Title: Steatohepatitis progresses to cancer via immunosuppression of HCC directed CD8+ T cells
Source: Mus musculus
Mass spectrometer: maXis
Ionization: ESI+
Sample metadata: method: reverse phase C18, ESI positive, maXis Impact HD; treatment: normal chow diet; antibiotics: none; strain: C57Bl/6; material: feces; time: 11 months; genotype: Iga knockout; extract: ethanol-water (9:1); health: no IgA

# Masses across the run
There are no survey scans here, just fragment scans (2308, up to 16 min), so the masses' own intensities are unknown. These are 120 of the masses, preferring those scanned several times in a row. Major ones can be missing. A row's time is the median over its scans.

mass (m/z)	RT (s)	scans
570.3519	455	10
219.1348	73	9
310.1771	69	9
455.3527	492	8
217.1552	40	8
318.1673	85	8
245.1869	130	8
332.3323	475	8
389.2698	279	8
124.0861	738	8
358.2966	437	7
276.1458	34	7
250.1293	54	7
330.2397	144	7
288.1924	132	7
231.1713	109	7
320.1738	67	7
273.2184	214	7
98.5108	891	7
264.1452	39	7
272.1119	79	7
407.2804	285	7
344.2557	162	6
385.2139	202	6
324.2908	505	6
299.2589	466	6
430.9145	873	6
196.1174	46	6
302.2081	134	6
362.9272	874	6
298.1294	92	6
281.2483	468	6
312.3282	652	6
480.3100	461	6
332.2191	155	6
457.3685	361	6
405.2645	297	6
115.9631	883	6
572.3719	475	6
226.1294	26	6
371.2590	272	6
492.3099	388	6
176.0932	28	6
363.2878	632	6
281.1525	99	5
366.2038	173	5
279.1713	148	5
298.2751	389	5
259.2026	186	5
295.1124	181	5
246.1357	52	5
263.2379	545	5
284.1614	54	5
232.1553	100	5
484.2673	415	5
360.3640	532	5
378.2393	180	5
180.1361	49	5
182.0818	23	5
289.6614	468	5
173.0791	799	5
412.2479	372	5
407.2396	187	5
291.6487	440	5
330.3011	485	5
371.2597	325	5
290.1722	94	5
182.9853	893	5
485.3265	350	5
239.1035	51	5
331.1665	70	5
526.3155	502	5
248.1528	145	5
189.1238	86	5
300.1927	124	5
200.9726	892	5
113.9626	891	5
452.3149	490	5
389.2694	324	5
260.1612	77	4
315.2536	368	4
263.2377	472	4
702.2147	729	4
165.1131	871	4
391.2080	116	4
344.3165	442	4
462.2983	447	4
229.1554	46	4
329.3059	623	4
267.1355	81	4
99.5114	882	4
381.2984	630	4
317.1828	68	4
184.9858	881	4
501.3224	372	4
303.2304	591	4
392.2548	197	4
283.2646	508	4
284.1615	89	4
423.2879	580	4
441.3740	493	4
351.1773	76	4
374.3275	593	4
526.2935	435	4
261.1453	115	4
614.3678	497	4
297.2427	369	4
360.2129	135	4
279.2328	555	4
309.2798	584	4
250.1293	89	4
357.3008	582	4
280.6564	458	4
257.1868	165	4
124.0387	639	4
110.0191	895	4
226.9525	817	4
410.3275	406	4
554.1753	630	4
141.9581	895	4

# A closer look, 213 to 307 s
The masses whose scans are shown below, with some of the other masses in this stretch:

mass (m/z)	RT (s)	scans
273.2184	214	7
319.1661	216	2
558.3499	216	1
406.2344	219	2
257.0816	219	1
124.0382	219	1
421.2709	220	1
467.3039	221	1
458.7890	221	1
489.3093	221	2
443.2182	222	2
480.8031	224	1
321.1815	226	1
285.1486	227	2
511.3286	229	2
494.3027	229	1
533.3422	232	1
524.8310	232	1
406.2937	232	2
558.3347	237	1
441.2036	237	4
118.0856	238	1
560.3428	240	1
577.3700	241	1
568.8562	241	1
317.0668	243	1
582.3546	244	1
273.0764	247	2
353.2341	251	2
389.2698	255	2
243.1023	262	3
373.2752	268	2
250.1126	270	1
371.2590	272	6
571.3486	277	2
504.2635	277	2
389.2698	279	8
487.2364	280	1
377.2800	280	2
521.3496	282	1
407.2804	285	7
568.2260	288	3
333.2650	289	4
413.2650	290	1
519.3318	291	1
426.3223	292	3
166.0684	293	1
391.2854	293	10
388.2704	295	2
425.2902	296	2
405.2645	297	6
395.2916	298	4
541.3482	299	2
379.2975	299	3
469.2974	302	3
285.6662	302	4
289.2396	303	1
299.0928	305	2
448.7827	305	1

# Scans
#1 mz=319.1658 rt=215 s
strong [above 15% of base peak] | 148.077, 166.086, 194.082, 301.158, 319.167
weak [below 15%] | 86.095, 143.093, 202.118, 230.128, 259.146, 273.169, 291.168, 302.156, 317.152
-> Best ion formula, uncertain: C17H23N2O4+.

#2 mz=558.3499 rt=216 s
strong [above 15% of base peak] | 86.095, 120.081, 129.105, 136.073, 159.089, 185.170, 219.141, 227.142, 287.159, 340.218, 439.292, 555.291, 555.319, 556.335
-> Fragments with one fitting formula: 120.081 C8H10N+. Commonly read as 120.081 (phenylalanine immonium), though other structures fit. No formula scored well. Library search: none.

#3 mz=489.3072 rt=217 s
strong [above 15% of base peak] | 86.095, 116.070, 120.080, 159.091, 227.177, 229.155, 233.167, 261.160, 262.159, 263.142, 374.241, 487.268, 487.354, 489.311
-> Fragments with one fitting formula: 159.091 C10H11N2+, 120.080 C8H10N+, 116.070 C5H10NO2+. Commonly read as 159.091 (tryptophan immonium), 120.080 (phenylalanine immonium), though other structures fit. No formula scored well. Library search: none.

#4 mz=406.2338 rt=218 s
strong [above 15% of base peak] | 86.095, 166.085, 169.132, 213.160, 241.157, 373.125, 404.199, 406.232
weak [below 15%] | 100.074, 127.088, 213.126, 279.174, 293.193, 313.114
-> Ion C21H32N3O5+, likely [M+H]+ of C21H31N3O5; structure open. Likely class: Carboxylic acids and derivatives.
Peaks:
166.085 C9H12NO2+
213.160 C11H21N2O2+
241.157 C15H19N3+•
279.174 C20H23O+
406.232 precursor

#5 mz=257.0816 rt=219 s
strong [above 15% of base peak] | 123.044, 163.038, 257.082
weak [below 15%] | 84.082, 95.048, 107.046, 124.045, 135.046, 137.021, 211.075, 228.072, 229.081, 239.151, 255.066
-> [M+H]+ of C15H12O4; a weak lead is Dihydrodaidzein, O=C1c2ccc(O)cc2OCC1c1ccc(O)cc1 or something close to it.
Chance of each structure for C15H12O4 [M+H]+:
0.43 Dihydrodaidzein, O=C1c2ccc(O)cc2OCC1c1ccc(O)cc1
0.12 6-hydroxy-3-(4-hydroxyphenyl)-2,3-dihydrochromen-4-one, O=C1c2cc(O)ccc2OCC1c1ccc(O)cc1
0.45 none of these
Peaks:
95.048 C6H7O+
123.044 C7H7O2+
163.038 C9H7O3+ loss of C6H6O
211.075 C14H11O2+ loss of CH2O2
257.082 precursor

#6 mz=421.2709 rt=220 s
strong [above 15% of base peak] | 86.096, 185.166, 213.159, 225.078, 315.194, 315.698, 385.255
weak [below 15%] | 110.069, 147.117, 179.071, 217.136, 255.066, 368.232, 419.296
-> Best ion formula, uncertain: C23H37N2O5+.
Peaks:
86.096 C5H12N+
147.117 C11H15+
179.071 C10H11O3+
185.166 C10H21N2O+
213.159 C11H21N2O2+
225.078 C14H11NO2+•
315.194 C20H27O3+

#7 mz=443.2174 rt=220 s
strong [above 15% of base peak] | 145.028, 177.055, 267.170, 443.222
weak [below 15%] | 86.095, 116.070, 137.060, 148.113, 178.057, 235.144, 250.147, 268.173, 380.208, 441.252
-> Fragments with one fitting formula: 116.070 C5H10NO2+. No formula scored well. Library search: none. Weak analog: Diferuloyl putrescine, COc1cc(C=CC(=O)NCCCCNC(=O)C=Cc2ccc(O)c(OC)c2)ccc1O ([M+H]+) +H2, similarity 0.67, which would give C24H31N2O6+.

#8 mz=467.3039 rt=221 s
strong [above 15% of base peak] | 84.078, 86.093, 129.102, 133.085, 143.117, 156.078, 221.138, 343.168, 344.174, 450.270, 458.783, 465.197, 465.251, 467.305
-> No formula scored well. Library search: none.

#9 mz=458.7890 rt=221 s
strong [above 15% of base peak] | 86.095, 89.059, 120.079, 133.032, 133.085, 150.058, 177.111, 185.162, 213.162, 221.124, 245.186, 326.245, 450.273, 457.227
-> Fragments with one fitting formula: 89.059 C4H9O2+. Commonly read as 89.059 (polyethylene glycol unit), though other structures fit. No formula scored well. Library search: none.

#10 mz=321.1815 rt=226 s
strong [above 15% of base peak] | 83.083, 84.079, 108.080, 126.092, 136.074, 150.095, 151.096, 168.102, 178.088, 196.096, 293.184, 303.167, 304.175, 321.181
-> Ion C17H25N2O4+, likely [M+H]+ of C17H24N2O4; structure open.

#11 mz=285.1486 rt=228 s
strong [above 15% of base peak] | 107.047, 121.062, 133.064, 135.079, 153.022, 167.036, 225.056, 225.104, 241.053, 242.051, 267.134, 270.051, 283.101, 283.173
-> Best ion formula, uncertain: C18H21O3+.

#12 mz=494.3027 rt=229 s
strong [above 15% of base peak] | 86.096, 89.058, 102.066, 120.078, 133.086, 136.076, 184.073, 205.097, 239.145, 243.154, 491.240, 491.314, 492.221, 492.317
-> Fragments with one fitting formula: 136.076 C8H10NO+, 102.066 C3H8N3O+, 86.096 C5H12N+. Commonly read as 136.076 (tyrosine immonium), though other structures fit. No formula scored well. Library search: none.

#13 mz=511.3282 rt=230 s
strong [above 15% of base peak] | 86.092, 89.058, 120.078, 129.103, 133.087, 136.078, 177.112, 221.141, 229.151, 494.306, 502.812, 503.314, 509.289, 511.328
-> Fragments with one fitting formula: 129.103 C6H13N2O+. No formula scored well. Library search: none.

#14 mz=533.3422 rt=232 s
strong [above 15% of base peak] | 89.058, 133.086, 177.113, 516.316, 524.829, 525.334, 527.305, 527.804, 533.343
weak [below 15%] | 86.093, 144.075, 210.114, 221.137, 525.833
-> Neutral losses: NH3 to 516.316. Fragments with one fitting formula: 133.086 C6H13O3+. Commonly read as 133.086 (polyethylene glycol unit), though other structures fit. No formula scored well. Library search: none.

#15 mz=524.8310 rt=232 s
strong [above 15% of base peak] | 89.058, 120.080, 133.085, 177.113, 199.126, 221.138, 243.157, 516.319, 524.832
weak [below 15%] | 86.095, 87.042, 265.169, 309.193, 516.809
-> Fragments with one fitting formula: 120.080 C8H10N+. Commonly read as 120.080 (phenylalanine immonium), though other structures fit. No formula scored well. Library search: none.

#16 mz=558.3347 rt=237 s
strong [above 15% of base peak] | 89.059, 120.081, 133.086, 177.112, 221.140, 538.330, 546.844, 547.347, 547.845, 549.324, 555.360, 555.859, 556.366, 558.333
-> Fragments with one fitting formula: 120.081 C8H10N+, 89.059 C4H9O2+. Commonly read as 120.081 (phenylalanine immonium), 89.059 (polyethylene glycol unit), though other structures fit. No formula scored well. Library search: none.

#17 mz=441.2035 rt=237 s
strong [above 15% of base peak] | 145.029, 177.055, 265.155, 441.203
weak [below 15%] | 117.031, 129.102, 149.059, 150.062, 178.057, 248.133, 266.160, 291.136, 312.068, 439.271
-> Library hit: Diferuloyl putrescine; C24H28N2O6; [M+H]+; COc1cc(C=CC(=O)NCCCCNC(=O)C=Cc2ccc(O)c(OC)c2)ccc1O. Belongs to Benzenoids > Phenols.
Peaks:
145.029 C9H5O2+
149.059 C9H9O2+
177.055 C10H9O3+ feruloyl acylium
265.155 C14H21N2O3+
291.136 C20H19O2+
441.203 precursor

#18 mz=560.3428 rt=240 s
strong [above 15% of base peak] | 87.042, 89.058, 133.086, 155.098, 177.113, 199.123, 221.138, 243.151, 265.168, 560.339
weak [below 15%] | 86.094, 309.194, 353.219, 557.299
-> Fragments with one fitting formula: 133.086 C6H13O3+. Commonly read as 133.086 (polyethylene glycol unit), though other structures fit. No formula scored well. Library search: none.

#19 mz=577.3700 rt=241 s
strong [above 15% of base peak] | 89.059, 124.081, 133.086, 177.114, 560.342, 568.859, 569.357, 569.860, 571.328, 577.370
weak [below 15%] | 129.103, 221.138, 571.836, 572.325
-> Neutral losses: NH3 to 560.342. Fragments with one fitting formula: 133.086 C6H13O3+. Commonly read as 133.086 (polyethylene glycol unit), though other structures fit. No formula scored well. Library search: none.

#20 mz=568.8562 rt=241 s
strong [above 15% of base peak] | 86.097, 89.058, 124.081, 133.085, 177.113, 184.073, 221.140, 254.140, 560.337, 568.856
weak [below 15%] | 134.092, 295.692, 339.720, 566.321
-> Fragments with one fitting formula: 86.097 C5H12N+. No formula scored well. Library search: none.

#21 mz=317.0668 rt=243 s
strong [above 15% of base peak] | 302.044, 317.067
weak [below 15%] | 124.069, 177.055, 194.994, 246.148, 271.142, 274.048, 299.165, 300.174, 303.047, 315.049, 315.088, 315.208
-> Best ion formula, uncertain: C16H13O7+.

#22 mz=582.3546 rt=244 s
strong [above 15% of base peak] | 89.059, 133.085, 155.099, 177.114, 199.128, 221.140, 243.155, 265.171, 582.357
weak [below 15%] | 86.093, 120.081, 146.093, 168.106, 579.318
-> Fragments with one fitting formula: 120.081 C8H10N+, 89.059 C4H9O2+. Commonly read as 89.059 (polyethylene glycol unit), though other structures fit. No formula scored well. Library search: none.

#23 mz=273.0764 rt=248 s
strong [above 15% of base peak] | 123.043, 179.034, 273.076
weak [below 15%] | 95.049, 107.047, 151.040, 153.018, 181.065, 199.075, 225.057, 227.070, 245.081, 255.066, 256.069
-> [M+H]+ of C15H12O5; best candidate, uncertain: BIDD:ER0071, O=C1c2c(O)cc(O)cc2OCC1c1ccc(O)cc1. Likely class: Isoflavonoids.
Chance of each structure for C15H12O5 [M+H]+:
0.52 BIDD:ER0071, O=C1c2c(O)cc(O)cc2OCC1c1ccc(O)cc1
0.18 6-Hydroxydihydrodaidzein, O=C1c2cc(O)c(O)cc2OCC1c1ccc(O)cc1
0.05 8-Hydroxydihydrodaidzein, O=C1c2ccc(O)c(O)c2OCC1c1ccc(O)cc1
0.04 7,8-dihydroxy-3-(4-hydroxyphenyl)-3,4-dihydrochromen-2-one, O=C1Oc2c(ccc(O)c2O)CC1c1ccc(O)cc1
0.21 none of these
Peaks:
95.049 C6H7O+
123.043 C7H7O2+
151.040 C8H7O3+
153.018 C7H5O4+
179.034 C9H7O4+ loss of C6H6O
181.065 C13H9O+ loss of C2H4O4
199.075 C13H11O2+ loss of C2H2O3
227.070 C14H11O3+ loss of CH2O2
245.081 C14H13O4+ loss of CO
255.066 C15H11O4+ loss of H2O
273.076 precursor

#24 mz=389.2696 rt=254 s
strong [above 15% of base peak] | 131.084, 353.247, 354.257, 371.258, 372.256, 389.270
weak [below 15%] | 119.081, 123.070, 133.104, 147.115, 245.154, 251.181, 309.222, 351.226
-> Composition C24H37O4+; not identified further. Likely class: Steroids and steroid derivatives.
Chance of each structure:
0.25 3,12-Diketocholanic acid, CC(CCC(=O)O)C1CCC2C3CCC4CC(=O)CCC4(C)C3CC(=O)C12C as [M+H]+
0.05 3,11-Dioxo-5beta-cholan-24-oic Acid, CC(CCC(=O)O)C1CCC2C3CCC4CC(=O)CCC4(C)C3C(=O)CC12C as [M+H]+
0.04 3beta,7alpha,12alpha-Trihydroxychol-5-en-24-oic Acid, CC(CCC(=O)O)C1CCC2C3C(O)C=C4CC(O)CCC4(C)C3CC(O)C12C as [M+H-H2O]+
0.66 none of these
Peaks:
245.154 C16H21O2+
309.222 C22H29O+
353.247 C24H33O2+ loss of 2 H2O
371.258 C24H35O3+ loss of H2O
389.270 precursor

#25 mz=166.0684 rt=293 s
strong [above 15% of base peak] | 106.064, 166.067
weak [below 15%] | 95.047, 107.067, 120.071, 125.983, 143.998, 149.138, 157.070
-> Fragments with one fitting formula: 106.064 C7H8N+. Candidate ion formulas, none certain: C9H12NS+, score 0.40. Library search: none.

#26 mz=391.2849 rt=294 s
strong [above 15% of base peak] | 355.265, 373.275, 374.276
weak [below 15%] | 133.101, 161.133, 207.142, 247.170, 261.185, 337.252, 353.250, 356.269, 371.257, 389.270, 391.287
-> Composition C24H39O4+; not identified further. Likely class: Steroids and steroid derivatives.
Peaks:
133.101 C10H13+
161.133 C12H17+
247.170 C16H23O2+
261.185 C17H25O2+
337.252 C24H33O+ loss of 3 H2O
355.265 C24H35O2+ loss of 2 H2O
373.275 C24H37O3+ loss of H2O
391.287 precursor

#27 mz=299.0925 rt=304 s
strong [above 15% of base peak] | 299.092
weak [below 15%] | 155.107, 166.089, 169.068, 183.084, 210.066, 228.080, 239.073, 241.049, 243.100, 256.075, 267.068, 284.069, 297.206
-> Composition C17H15O5+; not identified further.

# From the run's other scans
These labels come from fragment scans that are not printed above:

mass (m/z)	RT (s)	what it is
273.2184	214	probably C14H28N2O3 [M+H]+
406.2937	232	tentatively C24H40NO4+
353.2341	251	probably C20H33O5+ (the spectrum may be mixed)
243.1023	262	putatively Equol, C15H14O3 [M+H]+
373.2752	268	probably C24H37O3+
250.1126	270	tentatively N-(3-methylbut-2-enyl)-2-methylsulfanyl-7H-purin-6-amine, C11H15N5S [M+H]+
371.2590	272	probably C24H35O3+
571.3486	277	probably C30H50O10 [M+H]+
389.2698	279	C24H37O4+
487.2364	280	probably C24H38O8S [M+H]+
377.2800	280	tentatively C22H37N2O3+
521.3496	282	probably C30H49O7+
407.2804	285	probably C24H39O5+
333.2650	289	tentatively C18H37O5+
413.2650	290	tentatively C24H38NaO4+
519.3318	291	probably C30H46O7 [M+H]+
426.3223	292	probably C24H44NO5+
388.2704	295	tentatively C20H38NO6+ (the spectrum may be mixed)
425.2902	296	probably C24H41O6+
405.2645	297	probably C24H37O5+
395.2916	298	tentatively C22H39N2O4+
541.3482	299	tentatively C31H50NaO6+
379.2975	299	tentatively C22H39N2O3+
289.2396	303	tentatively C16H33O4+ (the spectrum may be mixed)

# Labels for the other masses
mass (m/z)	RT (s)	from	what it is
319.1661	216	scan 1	tentatively C17H23N2O4+
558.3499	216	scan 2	not assigned
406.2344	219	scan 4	probably C21H31N3O5 [M+H]+
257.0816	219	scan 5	tentatively Dihydrodaidzein or an isomer, C15H12O4 [M+H]+
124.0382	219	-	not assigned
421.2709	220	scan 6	tentatively C23H37N2O5+
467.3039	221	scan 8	not assigned
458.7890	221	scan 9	not assigned
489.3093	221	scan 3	not assigned
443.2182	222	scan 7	not assigned
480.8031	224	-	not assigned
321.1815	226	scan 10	probably C17H24N2O4 [M+H]+
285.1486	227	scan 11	tentatively C18H21O3+
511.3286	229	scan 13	not assigned
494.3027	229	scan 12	not assigned
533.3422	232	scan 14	not assigned
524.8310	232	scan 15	not assigned
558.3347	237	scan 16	not assigned
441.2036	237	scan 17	putatively Diferuloyl putrescine, C24H28N2O6 [M+H]+
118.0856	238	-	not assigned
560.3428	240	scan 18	not assigned
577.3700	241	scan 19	not assigned
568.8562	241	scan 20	not assigned
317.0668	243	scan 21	tentatively C16H13O7+
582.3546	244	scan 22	not assigned
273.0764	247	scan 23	tentatively BIDD:ER0071, C15H12O5 [M+H]+
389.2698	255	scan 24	C24H37O4+
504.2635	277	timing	probably [M+NH4]+ of the molecule that gives 487.2364 (C24H38O8S)
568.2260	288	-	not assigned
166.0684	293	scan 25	not assigned
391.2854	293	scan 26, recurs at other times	C24H39O4+ (perhaps background, or a peak's tail)
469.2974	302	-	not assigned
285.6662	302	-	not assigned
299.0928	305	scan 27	probably C17H15O5+
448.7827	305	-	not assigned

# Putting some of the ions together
- At 280 s, 2 masses probably come from one molecule, C24H38O8S: 487.2364 [M+H]+ and 504.2635 [M+NH4]+.